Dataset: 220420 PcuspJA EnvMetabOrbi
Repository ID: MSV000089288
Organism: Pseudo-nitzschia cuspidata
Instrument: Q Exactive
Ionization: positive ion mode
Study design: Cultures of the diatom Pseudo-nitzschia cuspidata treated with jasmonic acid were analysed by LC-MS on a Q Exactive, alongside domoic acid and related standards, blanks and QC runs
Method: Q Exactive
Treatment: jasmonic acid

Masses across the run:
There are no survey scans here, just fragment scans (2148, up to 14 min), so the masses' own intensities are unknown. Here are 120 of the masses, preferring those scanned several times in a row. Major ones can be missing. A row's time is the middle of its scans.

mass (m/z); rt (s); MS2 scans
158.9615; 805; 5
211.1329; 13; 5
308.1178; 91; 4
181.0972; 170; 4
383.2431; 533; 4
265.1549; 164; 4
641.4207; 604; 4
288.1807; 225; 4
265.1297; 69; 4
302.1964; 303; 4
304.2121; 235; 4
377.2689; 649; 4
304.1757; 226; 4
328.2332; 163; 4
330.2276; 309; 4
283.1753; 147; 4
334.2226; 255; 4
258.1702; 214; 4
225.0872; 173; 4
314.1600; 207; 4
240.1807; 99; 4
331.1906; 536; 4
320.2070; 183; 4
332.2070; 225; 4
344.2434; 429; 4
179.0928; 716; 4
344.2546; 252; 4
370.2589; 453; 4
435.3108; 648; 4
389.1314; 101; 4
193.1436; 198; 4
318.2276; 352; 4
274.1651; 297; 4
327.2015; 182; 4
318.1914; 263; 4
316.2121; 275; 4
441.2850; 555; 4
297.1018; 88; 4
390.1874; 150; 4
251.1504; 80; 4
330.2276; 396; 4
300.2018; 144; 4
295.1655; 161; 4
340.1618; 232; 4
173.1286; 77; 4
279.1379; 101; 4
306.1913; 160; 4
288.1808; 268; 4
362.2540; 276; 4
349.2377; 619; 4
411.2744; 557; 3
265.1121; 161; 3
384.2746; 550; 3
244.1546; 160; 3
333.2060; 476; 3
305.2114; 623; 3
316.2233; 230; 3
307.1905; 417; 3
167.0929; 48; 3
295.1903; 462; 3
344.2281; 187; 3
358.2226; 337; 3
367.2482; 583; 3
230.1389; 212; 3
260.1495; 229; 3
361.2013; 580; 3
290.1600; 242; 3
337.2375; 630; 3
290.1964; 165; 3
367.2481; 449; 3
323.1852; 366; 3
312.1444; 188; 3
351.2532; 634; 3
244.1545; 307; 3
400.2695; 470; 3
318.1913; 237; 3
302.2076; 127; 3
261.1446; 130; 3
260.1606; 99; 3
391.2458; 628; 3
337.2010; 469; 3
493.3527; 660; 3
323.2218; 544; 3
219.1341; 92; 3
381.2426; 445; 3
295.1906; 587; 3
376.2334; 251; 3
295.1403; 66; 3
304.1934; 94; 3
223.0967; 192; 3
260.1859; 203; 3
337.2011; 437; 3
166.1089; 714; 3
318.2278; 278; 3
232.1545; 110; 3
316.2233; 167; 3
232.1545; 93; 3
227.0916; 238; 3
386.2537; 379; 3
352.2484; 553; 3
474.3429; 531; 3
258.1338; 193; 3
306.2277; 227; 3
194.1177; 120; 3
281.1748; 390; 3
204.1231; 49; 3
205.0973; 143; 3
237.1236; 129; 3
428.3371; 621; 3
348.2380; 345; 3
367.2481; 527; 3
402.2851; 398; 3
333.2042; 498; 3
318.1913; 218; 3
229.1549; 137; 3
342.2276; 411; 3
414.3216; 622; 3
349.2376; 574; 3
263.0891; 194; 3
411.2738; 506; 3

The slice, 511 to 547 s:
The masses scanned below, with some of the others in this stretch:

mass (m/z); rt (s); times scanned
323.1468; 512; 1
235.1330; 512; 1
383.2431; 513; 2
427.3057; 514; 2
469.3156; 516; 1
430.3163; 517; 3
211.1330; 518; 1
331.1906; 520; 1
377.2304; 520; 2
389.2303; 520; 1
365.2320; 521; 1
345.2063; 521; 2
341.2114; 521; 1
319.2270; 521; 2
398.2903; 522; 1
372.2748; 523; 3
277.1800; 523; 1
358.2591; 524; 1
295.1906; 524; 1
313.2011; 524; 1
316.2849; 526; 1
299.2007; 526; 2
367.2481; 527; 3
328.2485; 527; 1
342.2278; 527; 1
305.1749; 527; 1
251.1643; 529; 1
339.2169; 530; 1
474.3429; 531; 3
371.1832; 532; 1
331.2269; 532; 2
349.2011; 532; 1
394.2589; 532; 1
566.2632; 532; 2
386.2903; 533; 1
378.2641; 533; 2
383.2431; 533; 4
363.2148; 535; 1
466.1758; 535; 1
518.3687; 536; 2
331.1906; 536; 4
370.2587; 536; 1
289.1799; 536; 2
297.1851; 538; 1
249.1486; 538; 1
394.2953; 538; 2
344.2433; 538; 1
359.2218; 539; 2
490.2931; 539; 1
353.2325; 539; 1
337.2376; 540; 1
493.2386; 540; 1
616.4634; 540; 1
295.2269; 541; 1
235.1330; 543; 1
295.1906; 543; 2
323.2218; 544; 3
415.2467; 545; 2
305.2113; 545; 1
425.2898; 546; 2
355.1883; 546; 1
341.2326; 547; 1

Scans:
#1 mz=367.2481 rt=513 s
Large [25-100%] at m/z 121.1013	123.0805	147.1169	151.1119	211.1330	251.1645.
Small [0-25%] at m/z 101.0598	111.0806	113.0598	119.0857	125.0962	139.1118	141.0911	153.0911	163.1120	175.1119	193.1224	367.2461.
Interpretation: Composition C21H35O5+; not identified further. Estimated probability 1.00.
Peaks:
- 367.2461 = C21H35O5+ (precursor)
- 251.1645 = C15H23O3+ loss of C6H12O2
- 211.1330 = C12H19O3+ loss of C9H16O2
- 193.1224 = C12H17O2+ loss of C9H18O3
- 175.1119 = C12H15O+ loss of C9H20O4
- 163.1120 = C11H15O+
- 153.0911 = C9H13O2+
- 151.1119 = C10H15O+
- 147.1169 = C11H15+
- 141.0911 = C8H13O2+
- 139.1118 = C9H15O+
- 125.0962 = C8H13O+
- 119.0857 = C9H11+
- 113.0598 = C6H9O2+
- 111.0806 = C7H11O+
- 101.0598 = C5H9O2+

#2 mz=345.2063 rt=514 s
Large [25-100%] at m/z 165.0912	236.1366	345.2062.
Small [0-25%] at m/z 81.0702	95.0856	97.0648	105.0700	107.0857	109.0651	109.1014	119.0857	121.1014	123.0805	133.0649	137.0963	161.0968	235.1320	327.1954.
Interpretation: Composition C21H29O4+; not identified further. Estimated probability 1.00.
Peaks:
- 345.2062 = C21H29O4+ (precursor)
- 327.1954 = C21H27O3+ loss of H2O
- 165.0912 = C10H13O2+ loss of C11H16O2
- 161.0968 = C11H13O+ loss of C10H16O3
- 133.0649 = C9H9O+
- 119.0857 = C9H11+
- 109.1014 = C8H13+
- 109.0651 = C7H9O+
- 107.0857 = C8H11+
- 105.0700 = C8H9+
- 97.0648 = C6H9O+
- 95.0856 = C7H11+
- 81.0702 = C6H9+

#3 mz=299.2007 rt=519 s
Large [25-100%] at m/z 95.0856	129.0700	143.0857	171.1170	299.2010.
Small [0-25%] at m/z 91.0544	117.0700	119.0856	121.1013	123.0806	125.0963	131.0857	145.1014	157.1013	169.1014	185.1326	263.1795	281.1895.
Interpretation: Composition C20H27O2+; not identified further. Estimated probability 1.00.
Peaks:
- 299.2010 = C20H27O2+ (precursor)
- 281.1895 = C20H25O+ loss of H2O
- 263.1795 = C20H23+ loss of 2 H2O
- 185.1326 = C14H17+ loss of C6H10O2
- 171.1170 = C13H15+ loss of C7H12O2
- 169.1014 = C13H13+ loss of C7H14O2
- 157.1013 = C12H13+ loss of C8H14O2
- 145.1014 = C11H13+ loss of C9H14O2
- 143.0857 = C11H11+ loss of C9H16O2
- 131.0857 = C10H11+ loss of C10H16O2
- 129.0700 = C10H9+ loss of C10H18O2
- 125.0963 = C8H13O+ loss of C12H14O
- 119.0856 = C9H11+ loss of C11H16O2
- 117.0700 = C9H9+ loss of C11H18O2
- 95.0856 = C7H11+
- 91.0544 = C7H7+

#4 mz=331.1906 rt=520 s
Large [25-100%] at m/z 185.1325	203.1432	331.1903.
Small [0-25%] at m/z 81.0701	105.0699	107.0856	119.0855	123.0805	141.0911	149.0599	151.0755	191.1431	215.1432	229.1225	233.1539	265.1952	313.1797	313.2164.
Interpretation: Composition C20H27O4+; not identified further. Estimated probability 1.00.
Peaks:
- 331.1903 = C20H27O4+ (precursor)
- 313.1797 = C20H25O3+ loss of H2O
- 233.1539 = C15H21O2+ loss of C5H6O2
- 229.1225 = C15H17O2+ loss of C5H10O2
- 215.1432 = C15H19O+ loss of C5H8O3
- 203.1432 = C14H19O+ loss of C6H8O3
- 191.1431 = C13H19O+ loss of C7H8O3
- 185.1325 = C14H17+ loss of C6H10O4
- 151.0755 = C9H11O2+ loss of C11H16O2
- 149.0599 = C9H9O2+ loss of C11H18O2
- 141.0911 = C8H13O2+ loss of C12H14O2
- 119.0855 = C9H11+
- 107.0856 = C8H11+
- 105.0699 = C8H9+
- 81.0701 = C6H9+

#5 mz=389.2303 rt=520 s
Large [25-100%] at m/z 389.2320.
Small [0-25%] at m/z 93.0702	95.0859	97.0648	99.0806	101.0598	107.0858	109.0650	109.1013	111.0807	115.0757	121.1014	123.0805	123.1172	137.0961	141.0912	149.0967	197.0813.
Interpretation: Ion formula probably C21H34NaO5+. Estimated probability 0.63. Class: Prenol lipids.
Peaks:
- 389.2320 = C21H34NaO5+ (precursor)
- 197.0813 = C10H13O4+ loss of C11H21NaO
- 149.0967 = C10H13O+
- 141.0912 = C8H13O2+
- 123.1172 = C9H15+
- 115.0757 = C6H11O2+
- 111.0807 = C7H11O+
- 109.1013 = C8H13+
- 109.0650 = C7H9O+
- 107.0858 = C8H11+
- 101.0598 = C5H9O2+
- 99.0806 = C6H11O+
- 97.0648 = C6H9O+
- 95.0859 = C7H11+
- 93.0702 = C7H9+

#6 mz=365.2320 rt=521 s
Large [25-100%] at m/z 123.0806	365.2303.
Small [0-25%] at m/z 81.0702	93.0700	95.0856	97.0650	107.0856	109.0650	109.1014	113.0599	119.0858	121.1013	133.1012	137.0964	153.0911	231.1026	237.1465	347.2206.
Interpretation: Losses from the precursor: H2O to 347.2206. Formula candidates: C21H33O5+, score 0.90. Assuming C21H33O5+: peaks explained: 153.0911 C9H13O2+, 119.0858 C9H11+, 113.0599 C6H9O2+, 109.1014 C8H13+, 109.0650 C7H9O+, 107.0856 C8H11+, 97.0650 C6H9O+, 95.0856 C7H11+, 93.0700 C7H9+, 81.0702 C6H9+. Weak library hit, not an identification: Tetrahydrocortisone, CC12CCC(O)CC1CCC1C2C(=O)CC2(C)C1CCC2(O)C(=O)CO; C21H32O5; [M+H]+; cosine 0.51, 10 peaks.

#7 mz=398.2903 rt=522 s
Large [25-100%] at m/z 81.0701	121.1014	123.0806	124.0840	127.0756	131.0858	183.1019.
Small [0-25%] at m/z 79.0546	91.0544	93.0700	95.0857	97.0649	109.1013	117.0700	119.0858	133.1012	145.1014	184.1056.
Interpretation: Likely formula C22H36O5 ([M+NH4]+, ion C22H40NO5+). Estimated probability 0.85.
Peaks:
- 183.1019 = C10H15O3+
- 145.1014 = C11H13+
- 131.0858 = C10H11+
- 127.0756 = C7H11O2+
- 119.0858 = C9H11+
- 117.0700 = C9H9+
- 109.1013 = C8H13+
- 97.0649 = C6H9O+
- 95.0857 = C7H11+
- 93.0700 = C7H9+
- 91.0544 = C7H7+
- 81.0701 = C6H9+
- 79.0546 = C6H7+

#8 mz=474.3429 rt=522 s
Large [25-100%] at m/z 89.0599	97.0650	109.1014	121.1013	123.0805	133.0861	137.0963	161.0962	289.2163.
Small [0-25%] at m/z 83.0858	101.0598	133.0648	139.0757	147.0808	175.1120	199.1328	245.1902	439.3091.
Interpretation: Formula candidates: C25H48NO7+, score 0.65. Assuming C25H48NO7+: fragments: 245.1902 C17H25O+, 199.1328 C11H19O3+, 175.1120 C12H15O+, 161.0962 C11H13O+, 147.0808 C10H11O+, 139.0757 C8H11O2+, 133.0648 C9H9O+, 109.1014 C8H13+, 101.0598 C5H9O2+, 97.0650 C6H9O+, 83.0858 C6H11+.

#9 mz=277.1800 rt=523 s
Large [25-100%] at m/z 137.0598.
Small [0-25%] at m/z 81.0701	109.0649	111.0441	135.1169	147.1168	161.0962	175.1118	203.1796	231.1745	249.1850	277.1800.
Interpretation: Composition C17H25O3+; not identified further. Estimated probability 1.00.
Peaks:
- 277.1800 = C17H25O3+ (precursor)
- 249.1850 = C16H25O2+ loss of CO
- 231.1745 = C16H23O+ loss of CH2O2
- 203.1796 = C15H23+ loss of C2H2O3
- 175.1118 = C12H15O+ loss of C5H10O2
- 161.0962 = C11H13O+ loss of C6H12O2
- 147.1168 = C11H15+ loss of C6H10O3
- 137.0598 = C8H9O2+ loss of C9H16O
- 135.1169 = C10H15+ loss of C7H10O3
- 111.0441 = C6H7O2+ loss of C11H18O
- 109.0649 = C7H9O+ loss of C10H16O2
- 81.0701 = C6H9+ loss of C11H16O3

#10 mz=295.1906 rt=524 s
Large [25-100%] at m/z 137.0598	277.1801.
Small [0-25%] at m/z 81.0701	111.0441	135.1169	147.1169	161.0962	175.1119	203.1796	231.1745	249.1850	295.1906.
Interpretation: Composition C17H27O4+; not identified further. Estimated probability 0.99.
Peaks:
- 295.1906 = C17H27O4+ (precursor)
- 277.1801 = C17H25O3+ loss of H2O
- 249.1850 = C16H25O2+ loss of CH2O2
- 231.1745 = C16H23O+ loss of CH2O2 + H2O
- 203.1796 = C15H23+ loss of C2H4O4
- 175.1119 = C12H15O+ loss of C5H12O3
- 161.0962 = C11H13O+ loss of C6H14O3
- 147.1169 = C11H15+ loss of C6H12O4
- 137.0598 = C8H9O2+ loss of C9H18O2
- 135.1169 = C10H15+ loss of C7H12O4
- 111.0441 = C6H7O2+ loss of C11H20O2
- 81.0701 = C6H9+

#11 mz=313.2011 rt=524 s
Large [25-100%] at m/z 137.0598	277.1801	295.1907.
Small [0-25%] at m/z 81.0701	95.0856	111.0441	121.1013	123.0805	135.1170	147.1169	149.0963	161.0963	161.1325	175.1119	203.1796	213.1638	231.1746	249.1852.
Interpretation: Composition C17H29O5+; not identified further. Estimated probability 0.99.
Peaks:
- 295.1907 = C17H27O4+ loss of H2O
- 277.1801 = C17H25O3+ loss of 2 H2O
- 249.1852 = C16H25O2+ loss of CH2O2 + H2O
- 231.1746 = C16H23O+
- 213.1638 = C16H21+
- 203.1796 = C15H23+ loss of C2H6O5
- 161.1325 = C12H17+ loss of C5H12O5
- 161.0963 = C11H13O+
- 149.0963 = C10H13O+ loss of C7H16O4
- 147.1169 = C11H15+ loss of C6H14O5
- 137.0598 = C8H9O2+ loss of C9H20O3
- 135.1170 = C10H15+ loss of C7H14O5
- 111.0441 = C6H7O2+
- 95.0856 = C7H11+
- 81.0701 = C6H9+

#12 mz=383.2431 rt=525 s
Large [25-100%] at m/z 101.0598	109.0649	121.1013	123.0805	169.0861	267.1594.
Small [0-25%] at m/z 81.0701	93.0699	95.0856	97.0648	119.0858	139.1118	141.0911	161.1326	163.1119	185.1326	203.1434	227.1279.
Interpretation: Composition C21H35O6+; not identified further. Estimated probability 0.93.
Peaks:
- 267.1594 = C15H23O4+ loss of C6H12O2
- 227.1279 = C12H19O4+ loss of C9H16O2
- 203.1434 = C14H19O+ loss of C7H16O5
- 185.1326 = C14H17+
- 169.0861 = C9H13O3+
- 163.1119 = C11H15O+
- 161.1326 = C12H17+
- 141.0911 = C8H13O2+
- 139.1118 = C9H15O+
- 119.0858 = C9H11+
- 109.0649 = C7H9O+
- 101.0598 = C5H9O2+
- 97.0648 = C6H9O+
- 95.0856 = C7H11+
- 93.0699 = C7H9+
- 81.0701 = C6H9+

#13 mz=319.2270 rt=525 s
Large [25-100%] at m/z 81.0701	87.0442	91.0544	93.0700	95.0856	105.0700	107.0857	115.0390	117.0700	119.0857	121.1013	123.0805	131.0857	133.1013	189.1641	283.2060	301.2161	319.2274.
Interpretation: Composition C20H31O3+; not identified further. Estimated probability 1.00.
Peaks:
- 319.2274 = C20H31O3+ (precursor)
- 301.2161 = C20H29O2+ loss of H2O
- 283.2060 = C20H27O+ loss of 2 H2O
- 189.1641 = C14H21+ loss of C6H10O3
- 131.0857 = C10H11+ loss of C10H20O3
- 119.0857 = C9H11+
- 117.0700 = C9H9+
- 115.0390 = C5H7O3+
- 107.0857 = C8H11+
- 105.0700 = C8H9+
- 95.0856 = C7H11+
- 93.0700 = C7H9+
- 91.0544 = C7H7+
- 87.0442 = C4H7O2+
- 81.0701 = C6H9+

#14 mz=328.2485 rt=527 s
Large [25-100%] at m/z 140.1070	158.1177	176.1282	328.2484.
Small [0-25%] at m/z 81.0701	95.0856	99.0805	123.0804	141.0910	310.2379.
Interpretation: Level 3: C18H33NO4 | [M+H]+ | CC(C)CC1NC(=O)CCCCCCCC(C)OC(=O)CC1O or isomer.
Peaks:
- 328.2484 = C18H34NO4+ (precursor)
- 310.2379 = C18H32NO3+ loss of H2O
- 176.1282 = C8H18NO3+ loss of C10H16O
- 158.1177 = C8H16NO2+ loss of C10H18O2
- 140.1070 = C8H14NO+ loss of C10H20O3

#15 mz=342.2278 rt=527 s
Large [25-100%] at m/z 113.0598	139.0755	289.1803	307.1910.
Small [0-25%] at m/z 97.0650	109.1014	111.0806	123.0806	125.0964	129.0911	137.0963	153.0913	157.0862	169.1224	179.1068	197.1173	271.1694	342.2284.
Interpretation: Composition C18H32NO5+; not identified further. Estimated probability 1.00.
Peaks:
- 342.2284 = C18H32NO5+ (precursor)
- 307.1910 = C18H27O4+ loss of H2O + NH3
- 289.1803 = C18H25O3+ loss of 2 H2O + NH3
- 271.1694 = C18H23O2+
- 197.1173 = C11H17O3+ loss of C7H15NO2
- 179.1068 = C11H15O2+ loss of C7H17NO3
- 169.1224 = C10H17O2+ loss of C8H15NO3
- 157.0862 = C8H13O3+ loss of C10H19NO2
- 153.0913 = C9H13O2+ loss of C9H19NO3
- 139.0755 = C8H11O2+
- 129.0911 = C7H13O2+
- 125.0964 = C8H13O+
- 113.0598 = C6H9O2+
- 111.0806 = C7H11O+
- 109.1014 = C8H13+
- 97.0650 = C6H9O+

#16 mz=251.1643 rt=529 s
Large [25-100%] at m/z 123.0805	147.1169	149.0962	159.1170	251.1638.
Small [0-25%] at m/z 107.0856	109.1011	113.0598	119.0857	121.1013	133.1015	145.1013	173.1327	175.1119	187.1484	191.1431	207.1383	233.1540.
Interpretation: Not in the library, but it fragments like 1,2-Dihydro-alpha-santonin (CC1=C2C3OC(=O)C(C)C3CCC2(C)CCC1=O) offset by +2.0157 = +H2. (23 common, 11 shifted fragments) Formula C15H22O3, [M+H]+. The formula is firmer than the structure.
Peaks:
- 251.1638 = C15H23O3+ (precursor)
- 233.1540 = C15H21O2+ loss of H2O
- 207.1383 = C13H19O2+ loss of C2H4O
- 191.1431 = C13H19O+ loss of C2H4O2
- 187.1484 = C14H19+ loss of CH2O2 + H2O
- 175.1119 = C12H15O+ loss of C3H8O2
- 159.1170 = C12H15+ loss of C3H8O3
- 149.0962 = C10H13O+ loss of C5H10O2
- 147.1169 = C11H15+ loss of C4H8O3
- 145.1013 = C11H13+ loss of C4H10O3
- 119.0857 = C9H11+ loss of C6H12O3
- 109.1011 = C8H13+ loss of C7H10O3
- 107.0856 = C8H11+ loss of C7H12O3

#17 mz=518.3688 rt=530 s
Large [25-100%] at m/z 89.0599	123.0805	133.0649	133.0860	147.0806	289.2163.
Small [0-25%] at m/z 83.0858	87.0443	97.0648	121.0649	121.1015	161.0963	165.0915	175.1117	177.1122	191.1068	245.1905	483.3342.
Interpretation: Likely formula C27H48O8 ([M+NH4]+, ion C27H52NO8+). Estimated probability 0.94.
Peaks:
- 245.1905 = C17H25O+
- 191.1068 = C12H15O2+
- 175.1117 = C12H15O+
- 165.0915 = C10H13O2+
- 161.0963 = C11H13O+
- 147.0806 = C10H11O+
- 133.0649 = C9H9O+
- 121.0649 = C8H9O+
- 97.0648 = C6H9O+
- 87.0443 = C4H7O2+
- 83.0858 = C6H11+

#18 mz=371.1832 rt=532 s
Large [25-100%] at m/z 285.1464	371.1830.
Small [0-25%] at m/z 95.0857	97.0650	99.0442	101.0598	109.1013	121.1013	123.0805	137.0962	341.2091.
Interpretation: Likely formula C20H28O5 ([M+Na]+, ion C20H28NaO5+). Estimated probability 0.96.
Peaks:
- 371.1830 = C20H28NaO5+ (precursor)
- 285.1464 = C16H22NaO3+ loss of C4H6O2
- 109.1013 = C8H13+
- 101.0598 = C5H9O2+
- 99.0442 = C5H7O2+
- 97.0650 = C6H9O+
- 95.0857 = C7H11+

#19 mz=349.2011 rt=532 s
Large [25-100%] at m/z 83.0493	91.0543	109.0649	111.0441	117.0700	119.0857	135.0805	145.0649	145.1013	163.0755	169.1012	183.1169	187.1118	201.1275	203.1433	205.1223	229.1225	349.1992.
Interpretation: Composition C20H29O5+; not identified further. Estimated probability 1.00.
Peaks:
- 349.1992 = C20H29O5+ (precursor)
- 229.1225 = C15H17O2+ loss of C5H12O3
- 205.1223 = C13H17O2+ loss of C7H12O3
- 203.1433 = C14H19O+ loss of C6H10O4
- 201.1275 = C14H17O+ loss of C6H12O4
- 187.1118 = C13H15O+ loss of C7H14O4
- 183.1169 = C14H15+ loss of C6H14O5
- 169.1012 = C13H13+ loss of C7H16O5
- 163.0755 = C10H11O2+ loss of C10H18O3
- 145.1013 = C11H13+
- 145.0649 = C10H9O+
- 135.0805 = C9H11O+
- 119.0857 = C9H11+
- 117.0700 = C9H9+
- 111.0441 = C6H7O2+
- 109.0649 = C7H9O+
- 91.0543 = C7H7+
- 83.0493 = C5H7O+

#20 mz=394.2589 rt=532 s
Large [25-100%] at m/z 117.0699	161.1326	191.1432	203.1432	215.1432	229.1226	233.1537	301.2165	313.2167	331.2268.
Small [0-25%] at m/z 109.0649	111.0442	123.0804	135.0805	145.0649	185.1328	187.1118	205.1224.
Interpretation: Composition C22H36NO5+; not identified further. Estimated probability 0.96.
Peaks:
- 331.2268 = C21H31O3+ loss of CH5NO2
- 313.2167 = C21H29O2+
- 301.2165 = C20H29O2+ loss of C2H7NO3
- 233.1537 = C15H21O2+ loss of C7H15NO3
- 215.1432 = C15H19O+ loss of C7H17NO4
- 205.1224 = C13H17O2+ loss of C9H19NO3
- 203.1432 = C14H19O+ loss of C8H17NO4
- 191.1432 = C13H19O+
- 187.1118 = C13H15O+
- 185.1328 = C14H17+
- 161.1326 = C12H17+
- 145.0649 = C10H9O+
- 135.0805 = C9H11O+
- 117.0699 = C9H9+
- 111.0442 = C6H7O2+
- 109.0649 = C7H9O+

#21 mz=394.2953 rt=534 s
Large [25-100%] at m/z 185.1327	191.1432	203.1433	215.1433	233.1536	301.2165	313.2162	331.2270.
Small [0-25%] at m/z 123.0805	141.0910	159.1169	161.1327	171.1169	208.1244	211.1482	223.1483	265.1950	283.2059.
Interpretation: Likely formula C23H36O4 ([M+NH4]+, ion C23H40NO4+). Estimated probability 0.83.
Peaks:
- 331.2270 = C21H31O3+
- 313.2162 = C21H29O2+
- 301.2165 = C20H29O2+
- 283.2059 = C20H27O+
- 265.1950 = C20H25+
- 233.1536 = C15H21O2+ loss of C8H19NO2
- 215.1433 = C15H19O+
- 211.1482 = C16H19+
- 208.1244 = C16H16+•
- 203.1433 = C14H19O+ loss of C9H21NO3
- 191.1432 = C13H19O+
- 185.1327 = C14H17+
- 171.1169 = C13H15+
- 161.1327 = C12H17+
- 159.1169 = C12H15+
- 141.0910 = C8H13O2+

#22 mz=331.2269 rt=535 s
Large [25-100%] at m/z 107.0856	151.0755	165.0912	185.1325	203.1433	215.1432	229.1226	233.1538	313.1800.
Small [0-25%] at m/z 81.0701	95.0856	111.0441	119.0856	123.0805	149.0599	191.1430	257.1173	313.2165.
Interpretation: Composition C21H31O3+; not identified further. Estimated probability 0.99.
Peaks:
- 313.2165 = C21H29O2+ loss of H2O
- 233.1538 = C15H21O2+ loss of C6H10O
- 229.1226 = C15H17O2+ loss of C6H14O
- 215.1432 = C15H19O+ loss of C6H12O2
- 203.1433 = C14H19O+ loss of C7H12O2
- 191.1430 = C13H19O+ loss of C8H12O2
- 185.1325 = C14H17+ loss of C7H14O3
- 165.0912 = C10H13O2+ loss of C11H18O
- 151.0755 = C9H11O2+ loss of C12H20O
- 149.0599 = C9H9O2+ loss of C12H22O
- 119.0856 = C9H11+
- 111.0441 = C6H7O2+
- 107.0856 = C8H11+
- 95.0856 = C7H11+
- 81.0701 = C6H9+

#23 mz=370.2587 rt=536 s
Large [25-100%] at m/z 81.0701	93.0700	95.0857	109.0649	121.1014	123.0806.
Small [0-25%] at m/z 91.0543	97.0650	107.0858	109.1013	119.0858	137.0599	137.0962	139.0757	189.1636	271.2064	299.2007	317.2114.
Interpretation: Likely formula C20H32O5 ([M+NH4]+, ion C20H36NO5+). Estimated probability 0.93.
Peaks:
- 317.2114 = C20H29O3+ loss of 2 H2O + NH3
- 299.2007 = C20H27O2+
- 271.2064 = C19H27O+
- 189.1636 = C14H21+ loss of C6H15NO5
- 139.0757 = C8H11O2+
- 137.0599 = C8H9O2+
- 119.0858 = C9H11+
- 109.1013 = C8H13+
- 109.0649 = C7H9O+
- 107.0858 = C8H11+
- 97.0650 = C6H9O+
- 95.0857 = C7H11+
- 93.0700 = C7H9+
- 91.0543 = C7H7+
- 81.0701 = C6H9+

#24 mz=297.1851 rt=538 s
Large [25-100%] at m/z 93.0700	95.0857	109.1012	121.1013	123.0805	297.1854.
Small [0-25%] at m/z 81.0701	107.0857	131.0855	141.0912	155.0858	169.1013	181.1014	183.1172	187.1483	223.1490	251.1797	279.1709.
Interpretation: Composition C20H25O2+; not identified further. Estimated probability 0.99.
Peaks:
- 297.1854 = C20H25O2+ (precursor)
- 251.1797 = C19H23+ loss of CH2O2
- 223.1490 = C17H19+ loss of C3H6O2
- 187.1483 = C14H19+ loss of C6H6O2
- 183.1172 = C14H15+ loss of C6H10O2
- 181.1014 = C14H13+ loss of C6H12O2
- 169.1013 = C13H13+ loss of C7H12O2
- 155.0858 = C12H11+ loss of C8H14O2
- 141.0912 = C8H13O2+ loss of C12H12
- 131.0855 = C10H11+ loss of C10H14O2
- 109.1012 = C8H13+ loss of C12H12O2
- 107.0857 = C8H11+ loss of C12H14O2
- 95.0857 = C7H11+
- 93.0700 = C7H9+
- 81.0701 = C6H9+

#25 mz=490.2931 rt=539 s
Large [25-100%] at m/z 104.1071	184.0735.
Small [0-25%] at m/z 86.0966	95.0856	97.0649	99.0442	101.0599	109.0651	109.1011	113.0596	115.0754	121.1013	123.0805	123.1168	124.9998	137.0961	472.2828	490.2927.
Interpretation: Level 3: LPC 16:3 | C24H44NO7P | [M+H]+.
Peaks:
- 490.2927 = C24H45NO7P+ (precursor)
- 472.2828 = C24H43NO6P+ loss of H2O
- 184.0735 = C5H15NO4P+
- 124.9998 = C2H6O4P+
- 123.1168 = C9H15+
- 115.0754 = C6H11O2+
- 113.0596 = C6H9O2+
- 109.1011 = C8H13+
- 109.0651 = C7H9O+
- 104.1071 = C5H14NO+
- 101.0599 = C5H9O2+
- 99.0442 = C5H7O2+
- 97.0649 = C6H9O+
- 95.0856 = C7H11+
- 86.0966 = C5H12N+

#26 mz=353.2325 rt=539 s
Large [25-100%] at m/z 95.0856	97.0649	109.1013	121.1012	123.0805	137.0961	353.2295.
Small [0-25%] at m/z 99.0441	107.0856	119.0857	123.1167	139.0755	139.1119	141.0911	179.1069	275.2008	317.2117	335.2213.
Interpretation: Likely formula C20H32O5 ([M+H]+, ion C20H33O5+). Estimated probability 0.75.
Peaks:
- 353.2295 = C20H33O5+ (precursor)
- 335.2213 = C20H31O4+ loss of H2O
- 317.2117 = C20H29O3+ loss of 2 H2O
- 275.2008 = C18H27O2+ loss of C2H6O3
- 179.1069 = C11H15O2+ loss of C9H18O3
- 141.0911 = C8H13O2+
- 139.1119 = C9H15O+
- 139.0755 = C8H11O2+
- 123.1167 = C9H15+
- 119.0857 = C9H11+
- 109.1013 = C8H13+
- 107.0856 = C8H11+
- 99.0441 = C5H7O2+
- 97.0649 = C6H9O+
- 95.0856 = C7H11+

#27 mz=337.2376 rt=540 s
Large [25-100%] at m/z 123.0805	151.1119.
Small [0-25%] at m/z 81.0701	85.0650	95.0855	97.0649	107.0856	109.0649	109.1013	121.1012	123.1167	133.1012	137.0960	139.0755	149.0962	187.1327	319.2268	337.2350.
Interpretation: Composition C20H33O4+; not identified further. Estimated probability 0.99.
Peaks:
- 337.2350 = C20H33O4+ (precursor)
- 319.2268 = C20H31O3+ loss of H2O
- 187.1327 = C10H19O3+ loss of C10H14O
- 151.1119 = C10H15O+ loss of C10H18O3
- 149.0962 = C10H13O+ loss of C10H20O3
- 139.0755 = C8H11O2+ loss of C12H22O2
- 123.1167 = C9H15+
- 109.1013 = C8H13+
- 109.0649 = C7H9O+
- 107.0856 = C8H11+
- 97.0649 = C6H9O+
- 95.0855 = C7H11+
- 85.0650 = C5H9O+
- 81.0701 = C6H9+

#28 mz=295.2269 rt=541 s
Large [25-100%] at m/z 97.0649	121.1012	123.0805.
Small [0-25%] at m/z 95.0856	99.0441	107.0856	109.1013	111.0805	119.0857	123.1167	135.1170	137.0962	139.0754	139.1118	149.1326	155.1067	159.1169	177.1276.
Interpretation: Composition C18H31O3+; not identified further. Estimated probability 1.00.
Peaks:
- 177.1276 = C12H17O+ loss of C6H14O2
- 159.1169 = C12H15+
- 155.1067 = C9H15O2+ loss of C9H16O
- 149.1326 = C11H17+ loss of C7H14O3
- 139.1118 = C9H15O+ loss of C9H16O2
- 139.0754 = C8H11O2+ loss of C10H20O
- 135.1170 = C10H15+ loss of C8H16O3
- 123.1167 = C9H15+ loss of C9H16O3
- 119.0857 = C9H11+ loss of C9H20O3
- 111.0805 = C7H11O+ loss of C11H20O2
- 109.1013 = C8H13+ loss of C10H18O3
- 107.0856 = C8H11+ loss of C10H20O3
- 99.0441 = C5H7O2+ loss of C13H24O
- 97.0649 = C6H9O+ loss of C12H22O2
- 95.0856 = C7H11+

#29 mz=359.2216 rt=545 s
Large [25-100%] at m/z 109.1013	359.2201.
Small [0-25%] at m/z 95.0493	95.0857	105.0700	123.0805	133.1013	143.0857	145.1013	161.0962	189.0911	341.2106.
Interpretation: Composition C22H31O4+; not identified further. Estimated probability 1.00.
Peaks:
- 359.2201 = C22H31O4+ (precursor)
- 341.2106 = C22H29O3+ loss of H2O
- 189.0911 = C12H13O2+ loss of C10H18O2
- 161.0962 = C11H13O+ loss of C11H18O3
- 145.1013 = C11H13+
- 143.0857 = C11H11+
- 109.1013 = C8H13+
- 105.0700 = C8H9+
- 95.0857 = C7H11+
- 95.0493 = C6H7O+

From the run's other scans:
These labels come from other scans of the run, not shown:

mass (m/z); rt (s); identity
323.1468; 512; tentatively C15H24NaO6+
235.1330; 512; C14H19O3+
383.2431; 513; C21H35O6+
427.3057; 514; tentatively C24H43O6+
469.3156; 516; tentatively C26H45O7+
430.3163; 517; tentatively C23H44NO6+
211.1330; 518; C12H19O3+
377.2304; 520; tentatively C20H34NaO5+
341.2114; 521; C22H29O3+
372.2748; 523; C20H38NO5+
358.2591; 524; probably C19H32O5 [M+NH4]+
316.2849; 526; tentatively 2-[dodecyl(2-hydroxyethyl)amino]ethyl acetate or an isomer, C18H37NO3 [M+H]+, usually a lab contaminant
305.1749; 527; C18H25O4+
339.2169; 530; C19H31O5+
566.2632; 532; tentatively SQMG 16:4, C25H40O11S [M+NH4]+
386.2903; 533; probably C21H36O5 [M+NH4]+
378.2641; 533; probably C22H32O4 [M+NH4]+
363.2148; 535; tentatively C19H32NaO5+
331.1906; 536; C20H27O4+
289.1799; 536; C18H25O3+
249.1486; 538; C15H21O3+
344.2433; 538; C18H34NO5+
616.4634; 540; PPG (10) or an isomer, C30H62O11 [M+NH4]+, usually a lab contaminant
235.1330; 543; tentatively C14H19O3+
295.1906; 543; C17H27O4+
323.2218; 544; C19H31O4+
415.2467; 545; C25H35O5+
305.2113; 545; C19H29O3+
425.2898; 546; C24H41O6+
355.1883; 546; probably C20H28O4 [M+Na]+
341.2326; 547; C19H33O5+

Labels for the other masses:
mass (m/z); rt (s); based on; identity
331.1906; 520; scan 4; C20H27O4+
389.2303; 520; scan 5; tentatively C21H34NaO5+
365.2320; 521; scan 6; no label
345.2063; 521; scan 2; C21H29O4+
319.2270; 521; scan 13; C20H31O3+
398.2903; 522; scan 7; probably C22H36O5 [M+NH4]+
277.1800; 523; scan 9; C17H25O3+
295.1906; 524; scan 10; C17H27O4+
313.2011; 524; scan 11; C17H29O5+
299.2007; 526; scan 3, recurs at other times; C20H27O2+ (perhaps background, or a peak's tail)
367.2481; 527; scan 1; C21H35O5+
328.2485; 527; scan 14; tentatively CC(C)CC1NC(=O)CCCCCCCC(C)OC(=O)CC1O or an isomer, C18H33NO4 [M+H]+
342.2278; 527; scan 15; C18H32NO5+
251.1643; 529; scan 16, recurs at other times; probably C15H22O3 [M+H]+ (perhaps background, or a peak's tail)
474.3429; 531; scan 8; no label
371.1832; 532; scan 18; probably C20H28O5 [M+Na]+
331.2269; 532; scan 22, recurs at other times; C21H31O3+ (perhaps background, or a peak's tail)
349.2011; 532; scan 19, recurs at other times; C20H29O5+ (perhaps background, or a peak's tail)
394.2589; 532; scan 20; C22H36NO5+
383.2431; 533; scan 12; C21H35O6+
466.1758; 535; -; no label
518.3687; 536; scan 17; probably C27H48O8 [M+NH4]+
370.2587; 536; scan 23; probably C20H32O5 [M+NH4]+
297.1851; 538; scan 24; C20H25O2+
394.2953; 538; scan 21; probably C23H36O4 [M+NH4]+
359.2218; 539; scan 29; C22H31O4+
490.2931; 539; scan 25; LPC 16:3, C24H44NO7P [M+H]+
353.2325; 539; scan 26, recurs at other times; probably C20H32O5 [M+H]+ (perhaps background, or a peak's tail)
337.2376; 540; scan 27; C20H33O4+
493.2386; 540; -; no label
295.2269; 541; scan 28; C18H31O3+